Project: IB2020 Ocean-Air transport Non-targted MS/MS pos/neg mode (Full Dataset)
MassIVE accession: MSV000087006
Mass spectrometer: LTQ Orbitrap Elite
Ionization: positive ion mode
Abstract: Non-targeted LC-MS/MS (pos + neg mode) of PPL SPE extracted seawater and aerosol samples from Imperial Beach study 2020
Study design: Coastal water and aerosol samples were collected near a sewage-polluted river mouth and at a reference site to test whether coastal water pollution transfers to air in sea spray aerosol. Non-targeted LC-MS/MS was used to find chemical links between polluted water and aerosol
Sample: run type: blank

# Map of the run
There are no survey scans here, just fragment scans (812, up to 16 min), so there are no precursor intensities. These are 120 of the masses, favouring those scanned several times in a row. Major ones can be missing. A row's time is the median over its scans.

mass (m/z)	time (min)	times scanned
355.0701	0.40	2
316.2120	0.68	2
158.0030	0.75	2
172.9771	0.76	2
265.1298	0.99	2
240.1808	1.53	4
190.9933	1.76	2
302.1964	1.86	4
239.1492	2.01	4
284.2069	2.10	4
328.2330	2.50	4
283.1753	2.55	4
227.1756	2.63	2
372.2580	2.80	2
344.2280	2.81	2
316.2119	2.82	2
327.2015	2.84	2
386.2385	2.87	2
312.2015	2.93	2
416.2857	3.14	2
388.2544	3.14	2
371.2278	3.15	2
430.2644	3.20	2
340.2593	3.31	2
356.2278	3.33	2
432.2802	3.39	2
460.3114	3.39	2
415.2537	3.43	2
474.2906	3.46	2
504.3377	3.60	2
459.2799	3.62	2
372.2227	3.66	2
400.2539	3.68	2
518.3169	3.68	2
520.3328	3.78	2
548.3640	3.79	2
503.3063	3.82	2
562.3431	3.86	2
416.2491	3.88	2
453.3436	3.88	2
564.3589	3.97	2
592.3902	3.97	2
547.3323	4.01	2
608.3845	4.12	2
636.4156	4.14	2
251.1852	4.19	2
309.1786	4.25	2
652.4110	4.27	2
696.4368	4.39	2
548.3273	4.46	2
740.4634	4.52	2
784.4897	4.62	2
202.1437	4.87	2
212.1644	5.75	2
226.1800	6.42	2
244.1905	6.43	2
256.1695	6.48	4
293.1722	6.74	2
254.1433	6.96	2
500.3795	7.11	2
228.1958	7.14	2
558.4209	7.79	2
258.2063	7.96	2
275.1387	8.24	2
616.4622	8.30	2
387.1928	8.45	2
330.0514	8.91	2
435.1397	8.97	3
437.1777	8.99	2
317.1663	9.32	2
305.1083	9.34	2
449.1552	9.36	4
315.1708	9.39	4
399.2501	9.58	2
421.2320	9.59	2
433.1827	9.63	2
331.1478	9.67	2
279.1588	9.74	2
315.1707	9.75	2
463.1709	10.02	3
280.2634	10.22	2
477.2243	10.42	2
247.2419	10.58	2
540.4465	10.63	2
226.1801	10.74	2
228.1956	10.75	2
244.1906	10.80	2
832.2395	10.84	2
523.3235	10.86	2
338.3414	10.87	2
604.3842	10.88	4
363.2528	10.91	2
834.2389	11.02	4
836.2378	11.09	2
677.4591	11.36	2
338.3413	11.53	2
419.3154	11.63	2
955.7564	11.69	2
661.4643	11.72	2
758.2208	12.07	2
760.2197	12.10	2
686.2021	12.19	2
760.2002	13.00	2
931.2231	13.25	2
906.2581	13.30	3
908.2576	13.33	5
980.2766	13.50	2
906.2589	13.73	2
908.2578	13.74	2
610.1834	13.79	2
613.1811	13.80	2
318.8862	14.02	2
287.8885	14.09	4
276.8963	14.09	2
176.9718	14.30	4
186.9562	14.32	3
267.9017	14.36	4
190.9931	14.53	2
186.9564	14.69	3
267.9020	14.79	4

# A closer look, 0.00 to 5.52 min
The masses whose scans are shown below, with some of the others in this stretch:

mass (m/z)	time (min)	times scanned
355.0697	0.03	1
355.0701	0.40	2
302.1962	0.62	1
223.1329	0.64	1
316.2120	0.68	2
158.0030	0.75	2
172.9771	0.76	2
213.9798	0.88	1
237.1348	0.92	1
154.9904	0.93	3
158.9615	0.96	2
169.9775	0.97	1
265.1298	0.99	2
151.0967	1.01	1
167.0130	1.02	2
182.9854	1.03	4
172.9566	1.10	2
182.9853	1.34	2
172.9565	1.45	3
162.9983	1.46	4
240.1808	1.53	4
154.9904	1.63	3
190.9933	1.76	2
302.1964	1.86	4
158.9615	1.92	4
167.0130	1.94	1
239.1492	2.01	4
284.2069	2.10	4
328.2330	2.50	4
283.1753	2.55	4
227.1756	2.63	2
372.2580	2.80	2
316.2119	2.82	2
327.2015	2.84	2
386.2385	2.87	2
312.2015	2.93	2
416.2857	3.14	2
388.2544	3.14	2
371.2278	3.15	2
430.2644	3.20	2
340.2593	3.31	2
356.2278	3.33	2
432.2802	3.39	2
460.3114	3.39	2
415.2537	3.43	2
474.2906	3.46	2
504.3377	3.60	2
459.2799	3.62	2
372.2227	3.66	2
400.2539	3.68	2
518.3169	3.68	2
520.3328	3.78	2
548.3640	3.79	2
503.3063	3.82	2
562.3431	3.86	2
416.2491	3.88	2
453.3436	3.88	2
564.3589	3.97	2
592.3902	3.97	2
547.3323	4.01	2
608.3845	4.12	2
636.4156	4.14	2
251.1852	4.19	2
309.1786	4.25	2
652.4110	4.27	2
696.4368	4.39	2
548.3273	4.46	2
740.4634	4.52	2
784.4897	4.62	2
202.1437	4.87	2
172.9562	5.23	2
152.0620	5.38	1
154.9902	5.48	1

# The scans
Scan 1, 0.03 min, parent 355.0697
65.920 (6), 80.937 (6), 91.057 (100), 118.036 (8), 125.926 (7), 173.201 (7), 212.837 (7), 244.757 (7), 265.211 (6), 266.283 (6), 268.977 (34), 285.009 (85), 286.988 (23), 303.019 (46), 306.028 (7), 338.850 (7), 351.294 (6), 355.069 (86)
Reads as siloxane background ion. This scan alone may not settle the call.

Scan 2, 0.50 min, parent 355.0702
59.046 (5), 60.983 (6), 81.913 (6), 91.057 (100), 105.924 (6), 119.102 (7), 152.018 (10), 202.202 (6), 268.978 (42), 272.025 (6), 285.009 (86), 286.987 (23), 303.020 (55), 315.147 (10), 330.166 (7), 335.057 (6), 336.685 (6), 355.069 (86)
Reads as siloxane background ion. This scan alone may not settle the call.

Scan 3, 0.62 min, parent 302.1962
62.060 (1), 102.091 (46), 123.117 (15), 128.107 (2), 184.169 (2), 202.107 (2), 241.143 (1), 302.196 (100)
Tentatively CC1(C)CC(OC(=O)CCC(=O)O)CC(C)(C)N1CCO (C15H27NO5, [M+H]+).
Possible structures for C15H27NO5 [M+H]+ (probability):
65% CC1(C)CC(OC(=O)CCC(=O)O)CC(C)(C)N1CCO
5% CC1(C)CC(O)CC(C)(C)N1CCOC(=O)CCC(=O)O
4% CCON1C(C)(C)CC(OC(=O)CCC(=O)O)CC1(C)C
3% CC(O)N1C(C)(C)CC(OC(=O)CCC(=O)O)CC1(C)C
23% other
Assigned peaks:
102.091 = C5H12NO+
123.117 = C9H15+
128.107 = C7H14NO+
184.169 = C11H22NO+
202.107 = C9H16NO4+
302.196 = C15H28NO5+ (precursor)

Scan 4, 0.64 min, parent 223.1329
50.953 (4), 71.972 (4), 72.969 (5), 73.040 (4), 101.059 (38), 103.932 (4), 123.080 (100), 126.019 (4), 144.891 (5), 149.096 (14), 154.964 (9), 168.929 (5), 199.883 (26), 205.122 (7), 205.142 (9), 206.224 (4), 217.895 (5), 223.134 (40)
Ion C13H19O3+, likely [M+H]+ of C13H18O3; structure open. This scan alone may not settle the call.
Assigned peaks:
101.059 = C5H9O2+
123.080 = C8H11O+
149.096 = C10H13O+ (loss of C3H6O2)
205.122 = C13H17O2+ (loss of H2O)
223.134 = C13H19O3+ (precursor)

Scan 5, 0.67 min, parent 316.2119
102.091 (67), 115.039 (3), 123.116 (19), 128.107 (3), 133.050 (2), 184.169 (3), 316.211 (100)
Ion C16H30NO5+, likely [M+H]+ of C16H29NO5; structure open.
Possible structures for C16H29NO5 [M+H]+ (probability):
6% COC(=O)CCC(=O)OCCN1C(C)(C)CC(O)CC1(C)C
3% CC1(C)CC(OC(=O)CCCC(=O)O)CC(C)(C)N1CCO (in silico)
3% COC(=O)CCC(=O)OC1CC(C)(C)N(CCO)C(C)(C)C1 (in silico)
88% other
Assigned peaks:
102.091 = C5H12NO+
115.039 = C5H7O3+
123.116 = C9H15+
128.107 = C7H14NO+
184.169 = C11H22NO+
316.211 = C16H30NO5+ (precursor)

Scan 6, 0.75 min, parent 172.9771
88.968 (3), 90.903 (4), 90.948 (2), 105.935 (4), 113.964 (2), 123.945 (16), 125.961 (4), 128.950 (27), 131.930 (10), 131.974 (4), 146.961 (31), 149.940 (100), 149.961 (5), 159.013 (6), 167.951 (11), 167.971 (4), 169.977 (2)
Reads as inorganic or metal-containing ion.

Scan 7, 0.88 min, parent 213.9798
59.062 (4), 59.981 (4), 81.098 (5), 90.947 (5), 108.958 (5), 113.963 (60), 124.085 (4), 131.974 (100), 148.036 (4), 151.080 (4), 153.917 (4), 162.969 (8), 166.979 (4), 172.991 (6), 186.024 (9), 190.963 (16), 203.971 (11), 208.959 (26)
Reads as inorganic or metal-containing ion.

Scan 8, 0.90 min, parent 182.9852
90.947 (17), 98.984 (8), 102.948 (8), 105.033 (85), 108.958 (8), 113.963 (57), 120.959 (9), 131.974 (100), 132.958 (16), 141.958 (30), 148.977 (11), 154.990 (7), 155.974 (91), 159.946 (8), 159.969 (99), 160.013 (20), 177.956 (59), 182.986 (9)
Reads as inorganic or metal-containing ion.

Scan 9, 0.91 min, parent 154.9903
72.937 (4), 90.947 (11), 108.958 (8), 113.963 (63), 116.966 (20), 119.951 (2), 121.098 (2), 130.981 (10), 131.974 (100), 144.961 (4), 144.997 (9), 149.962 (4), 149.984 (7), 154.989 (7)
Reads as inorganic or metal-containing ion.

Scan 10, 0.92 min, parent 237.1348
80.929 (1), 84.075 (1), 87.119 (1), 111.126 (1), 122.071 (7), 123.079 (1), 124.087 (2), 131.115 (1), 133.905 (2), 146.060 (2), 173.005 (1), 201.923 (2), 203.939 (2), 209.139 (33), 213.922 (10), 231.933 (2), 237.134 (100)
Tentative composition C11H17N4O2+. Another ion of the same compound would help confirm this.
Assigned peaks:
122.071 = C6H8N3+
123.079 = C8H11O+
124.087 = C6H10N3+
146.060 = C9H8NO+ (loss of C2H9N3O)
209.139 = C10H17N4O+ (loss of CO)
237.134 = C11H17N4O2+ (precursor)

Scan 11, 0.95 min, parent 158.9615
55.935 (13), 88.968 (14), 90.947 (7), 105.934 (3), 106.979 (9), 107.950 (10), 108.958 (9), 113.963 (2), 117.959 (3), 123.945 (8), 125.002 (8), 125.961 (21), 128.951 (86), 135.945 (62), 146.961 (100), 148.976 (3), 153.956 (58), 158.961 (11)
Reads as salt cluster ion.

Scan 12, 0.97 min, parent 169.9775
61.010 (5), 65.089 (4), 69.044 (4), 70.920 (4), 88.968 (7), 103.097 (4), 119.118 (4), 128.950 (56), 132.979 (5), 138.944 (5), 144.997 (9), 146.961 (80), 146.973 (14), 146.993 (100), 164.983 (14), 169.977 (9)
Reads as inorganic or metal-containing ion. This scan alone may not settle the call.

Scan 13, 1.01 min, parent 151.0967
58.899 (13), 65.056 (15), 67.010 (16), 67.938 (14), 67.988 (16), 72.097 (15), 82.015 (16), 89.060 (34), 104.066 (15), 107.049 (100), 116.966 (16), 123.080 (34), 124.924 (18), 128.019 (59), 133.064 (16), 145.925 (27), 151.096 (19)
Tentative composition C6H15O4+.

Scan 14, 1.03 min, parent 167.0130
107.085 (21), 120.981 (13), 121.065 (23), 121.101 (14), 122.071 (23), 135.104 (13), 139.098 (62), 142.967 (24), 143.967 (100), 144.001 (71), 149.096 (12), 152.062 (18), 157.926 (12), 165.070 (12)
Reads as inorganic or metal-containing ion. This scan alone may not settle the call.

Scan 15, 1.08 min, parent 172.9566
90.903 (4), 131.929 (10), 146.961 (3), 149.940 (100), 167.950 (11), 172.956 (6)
Reads as inorganic or metal-containing ion.

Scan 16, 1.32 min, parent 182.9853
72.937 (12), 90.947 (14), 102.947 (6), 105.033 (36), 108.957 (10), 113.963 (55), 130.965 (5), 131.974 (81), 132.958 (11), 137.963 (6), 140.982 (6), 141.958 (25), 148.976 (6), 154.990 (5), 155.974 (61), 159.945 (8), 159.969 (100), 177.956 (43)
Reads as inorganic or metal-containing ion.

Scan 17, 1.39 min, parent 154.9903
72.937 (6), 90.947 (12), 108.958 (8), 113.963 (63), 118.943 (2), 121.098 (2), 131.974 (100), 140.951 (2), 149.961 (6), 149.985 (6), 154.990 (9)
Reads as inorganic or metal-containing ion.

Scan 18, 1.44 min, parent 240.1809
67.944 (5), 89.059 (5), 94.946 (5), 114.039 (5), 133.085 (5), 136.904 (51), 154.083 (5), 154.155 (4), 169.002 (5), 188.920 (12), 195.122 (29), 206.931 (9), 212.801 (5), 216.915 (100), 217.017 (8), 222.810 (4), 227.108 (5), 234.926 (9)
Ion formula C10H26NO5+; adduct and structure open. This scan alone may not settle the call. Much of the strong signal is not assigned to this ion.

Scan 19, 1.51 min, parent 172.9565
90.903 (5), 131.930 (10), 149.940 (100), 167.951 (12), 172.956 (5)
Reads as inorganic or metal-containing ion.

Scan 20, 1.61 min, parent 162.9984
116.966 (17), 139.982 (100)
Reads as inorganic or metal-containing ion.

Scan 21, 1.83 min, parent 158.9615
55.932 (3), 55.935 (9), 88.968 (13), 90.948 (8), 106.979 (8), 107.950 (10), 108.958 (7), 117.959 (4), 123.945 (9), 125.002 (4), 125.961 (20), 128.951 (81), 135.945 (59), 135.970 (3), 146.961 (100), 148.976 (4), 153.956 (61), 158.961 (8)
Reads as salt cluster ion.

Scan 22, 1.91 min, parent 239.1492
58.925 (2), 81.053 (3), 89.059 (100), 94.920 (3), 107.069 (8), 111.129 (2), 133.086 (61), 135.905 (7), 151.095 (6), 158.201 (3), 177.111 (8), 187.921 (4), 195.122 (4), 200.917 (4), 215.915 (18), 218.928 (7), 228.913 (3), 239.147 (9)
Tentatively pentaethylene glycol, OCCOCCOCCOCCOCCO (C10H22O6, [M+H]+). Likely class: Organooxygen compounds.
Possible structures for C10H22O6 [M+H]+ (probability):
60% pentaethylene glycol, OCCOCCOCCOCCOCCO
40% other
Assigned peaks:
89.059 = C4H9O2+
107.069 = C4H11O3+
133.086 = C6H13O3+
151.095 = C6H15O4+ (loss of C4H8O2)
177.111 = C8H17O4+ (loss of C2H6O2)
239.147 = C10H23O6+ (precursor)

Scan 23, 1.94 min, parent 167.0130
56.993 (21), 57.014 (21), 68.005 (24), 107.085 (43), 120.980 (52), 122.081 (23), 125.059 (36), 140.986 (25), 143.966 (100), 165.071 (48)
Reads as inorganic or metal-containing ion. This scan alone may not settle the call.

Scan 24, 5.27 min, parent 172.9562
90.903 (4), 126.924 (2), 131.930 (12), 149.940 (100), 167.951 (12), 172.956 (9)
Reads as inorganic or metal-containing ion.

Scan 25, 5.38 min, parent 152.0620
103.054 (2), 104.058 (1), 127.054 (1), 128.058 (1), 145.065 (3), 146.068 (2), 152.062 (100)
No confident formula. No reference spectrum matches.

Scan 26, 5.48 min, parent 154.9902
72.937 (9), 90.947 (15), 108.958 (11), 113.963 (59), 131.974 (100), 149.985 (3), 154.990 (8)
Reads as inorganic or metal-containing ion.

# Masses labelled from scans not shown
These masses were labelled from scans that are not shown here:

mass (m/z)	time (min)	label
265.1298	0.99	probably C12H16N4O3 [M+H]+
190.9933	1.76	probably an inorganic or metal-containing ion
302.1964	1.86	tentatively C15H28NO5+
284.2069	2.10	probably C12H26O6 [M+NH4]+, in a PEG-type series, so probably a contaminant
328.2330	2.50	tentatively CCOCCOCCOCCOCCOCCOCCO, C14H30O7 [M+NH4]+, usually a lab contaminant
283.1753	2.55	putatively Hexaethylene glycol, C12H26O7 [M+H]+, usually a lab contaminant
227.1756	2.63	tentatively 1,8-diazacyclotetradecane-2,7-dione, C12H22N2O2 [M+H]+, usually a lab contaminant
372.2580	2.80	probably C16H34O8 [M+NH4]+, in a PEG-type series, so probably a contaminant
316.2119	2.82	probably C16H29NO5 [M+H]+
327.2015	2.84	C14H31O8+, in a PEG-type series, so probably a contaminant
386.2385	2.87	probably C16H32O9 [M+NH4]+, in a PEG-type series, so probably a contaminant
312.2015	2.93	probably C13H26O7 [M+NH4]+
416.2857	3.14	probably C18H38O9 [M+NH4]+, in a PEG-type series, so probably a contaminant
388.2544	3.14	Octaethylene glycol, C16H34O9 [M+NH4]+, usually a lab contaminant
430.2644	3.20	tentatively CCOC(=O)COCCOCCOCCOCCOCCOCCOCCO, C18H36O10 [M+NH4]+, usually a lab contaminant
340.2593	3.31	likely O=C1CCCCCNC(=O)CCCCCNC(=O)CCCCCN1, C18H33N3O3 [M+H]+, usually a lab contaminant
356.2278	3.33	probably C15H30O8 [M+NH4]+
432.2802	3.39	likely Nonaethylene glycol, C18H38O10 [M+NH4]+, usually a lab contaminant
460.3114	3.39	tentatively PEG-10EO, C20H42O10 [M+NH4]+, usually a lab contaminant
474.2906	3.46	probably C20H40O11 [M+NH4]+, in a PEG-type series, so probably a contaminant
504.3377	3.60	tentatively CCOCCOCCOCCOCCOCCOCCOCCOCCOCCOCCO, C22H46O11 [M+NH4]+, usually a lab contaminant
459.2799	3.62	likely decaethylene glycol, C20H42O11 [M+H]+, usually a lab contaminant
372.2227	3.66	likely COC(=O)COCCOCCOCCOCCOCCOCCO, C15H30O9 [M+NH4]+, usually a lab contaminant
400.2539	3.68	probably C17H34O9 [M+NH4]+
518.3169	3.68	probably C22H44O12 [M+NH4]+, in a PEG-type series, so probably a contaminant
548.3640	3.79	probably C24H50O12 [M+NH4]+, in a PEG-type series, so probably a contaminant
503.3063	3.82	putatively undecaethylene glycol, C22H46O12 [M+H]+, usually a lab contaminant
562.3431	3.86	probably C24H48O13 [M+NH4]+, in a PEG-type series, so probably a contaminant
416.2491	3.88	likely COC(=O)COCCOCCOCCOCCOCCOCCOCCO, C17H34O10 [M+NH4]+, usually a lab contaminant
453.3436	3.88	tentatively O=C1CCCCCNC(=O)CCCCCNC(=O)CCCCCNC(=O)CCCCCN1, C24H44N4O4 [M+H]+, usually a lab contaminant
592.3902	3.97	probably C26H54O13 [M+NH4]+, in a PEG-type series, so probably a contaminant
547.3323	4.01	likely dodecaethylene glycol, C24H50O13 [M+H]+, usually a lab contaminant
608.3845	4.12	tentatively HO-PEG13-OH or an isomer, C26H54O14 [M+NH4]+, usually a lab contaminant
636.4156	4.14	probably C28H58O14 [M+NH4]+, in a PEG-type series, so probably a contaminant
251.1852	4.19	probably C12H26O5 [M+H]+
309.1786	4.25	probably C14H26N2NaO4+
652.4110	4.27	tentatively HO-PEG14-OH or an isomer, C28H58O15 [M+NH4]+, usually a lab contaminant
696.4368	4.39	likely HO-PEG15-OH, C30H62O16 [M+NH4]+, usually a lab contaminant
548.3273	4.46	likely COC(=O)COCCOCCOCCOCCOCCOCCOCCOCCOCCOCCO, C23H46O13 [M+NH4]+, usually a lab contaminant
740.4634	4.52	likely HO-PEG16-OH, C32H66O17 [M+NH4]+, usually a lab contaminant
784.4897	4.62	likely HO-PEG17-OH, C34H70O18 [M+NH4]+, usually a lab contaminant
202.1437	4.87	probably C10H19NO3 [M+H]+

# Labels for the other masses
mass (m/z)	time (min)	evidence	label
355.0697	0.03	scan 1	probably a siloxane background ion
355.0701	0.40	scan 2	probably a siloxane background ion
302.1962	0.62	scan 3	tentatively CC1(C)CC(OC(=O)CCC(=O)O)CC(C)(C)N1CCO, C15H27NO5 [M+H]+, usually a lab contaminant
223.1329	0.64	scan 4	probably C13H18O3 [M+H]+
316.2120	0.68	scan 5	probably C16H29NO5 [M+H]+
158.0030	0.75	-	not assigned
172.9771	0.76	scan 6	probably an inorganic or metal-containing ion
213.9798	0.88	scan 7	probably an inorganic or metal-containing ion
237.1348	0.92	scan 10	tentatively C11H17N4O2+
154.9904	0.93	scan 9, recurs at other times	probably an inorganic or metal-containing ion (perhaps background, or a peak's tail)
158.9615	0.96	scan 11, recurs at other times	probably a salt cluster ion (perhaps background, or a peak's tail)
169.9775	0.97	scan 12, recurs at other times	probably an inorganic or metal-containing ion (perhaps background, or a peak's tail)
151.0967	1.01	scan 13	tentatively C6H15O4+
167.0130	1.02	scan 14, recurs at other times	probably an inorganic or metal-containing ion (perhaps background, or a peak's tail)
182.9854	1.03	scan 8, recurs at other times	probably an inorganic or metal-containing ion (perhaps background, or a peak's tail)
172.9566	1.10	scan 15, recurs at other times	probably an inorganic or metal-containing ion (perhaps background, or a peak's tail)
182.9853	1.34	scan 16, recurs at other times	probably an inorganic or metal-containing ion (perhaps background, or a peak's tail)
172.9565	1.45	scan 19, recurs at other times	probably an inorganic or metal-containing ion (perhaps background, or a peak's tail)
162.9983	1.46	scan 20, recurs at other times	probably an inorganic or metal-containing ion (perhaps background, or a peak's tail)
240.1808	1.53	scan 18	probably C10H26NO5+ (the spectrum may be mixed)
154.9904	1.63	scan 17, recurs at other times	probably an inorganic or metal-containing ion (perhaps background, or a peak's tail)
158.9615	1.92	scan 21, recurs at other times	probably a salt cluster ion (perhaps background, or a peak's tail)
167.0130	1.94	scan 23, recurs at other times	probably an inorganic or metal-containing ion (perhaps background, or a peak's tail)
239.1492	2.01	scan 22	tentatively pentaethylene glycol, C10H22O6 [M+H]+, usually a lab contaminant
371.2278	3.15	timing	probably [M+H]+ of the molecule that gives 388.2544 (Octaethylene glycol), usually a lab contaminant
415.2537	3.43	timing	probably [M+H]+ of the molecule that gives 432.2802 (likely Nonaethylene glycol), usually a lab contaminant
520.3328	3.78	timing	probably [M+NH4]+ of the molecule that gives 503.3063 (putatively undecaethylene glycol), usually a lab contaminant
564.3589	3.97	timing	probably [M+NH4]+ of the molecule that gives 547.3323 (likely dodecaethylene glycol), usually a lab contaminant
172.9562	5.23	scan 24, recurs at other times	probably an inorganic or metal-containing ion (perhaps background, or a peak's tail)
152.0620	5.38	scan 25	not assigned
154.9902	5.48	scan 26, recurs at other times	probably an inorganic or metal-containing ion (perhaps background, or a peak's tail)

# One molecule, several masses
- At 3.14 min, 2 masses probably come from one molecule, Octaethylene glycol (C16H34O9), usually a lab contaminant: 388.2544 [M+NH4]+ and 371.2278 [M+H]+.
- At 3.39 min, 2 masses probably come from one molecule, likely Nonaethylene glycol (C18H38O10), usually a lab contaminant: 432.2802 [M+NH4]+ and 415.2537 [M+H]+.
- At 3.82 min, 2 masses probably come from one molecule, putatively undecaethylene glycol (C22H46O12), usually a lab contaminant: 503.3063 [M+H]+ and 520.3328 [M+NH4]+.
- At 4.01 min, 2 masses probably come from one molecule, likely dodecaethylene glycol (C24H50O13), usually a lab contaminant: 547.3323 [M+H]+ and 564.3589 [M+NH4]+.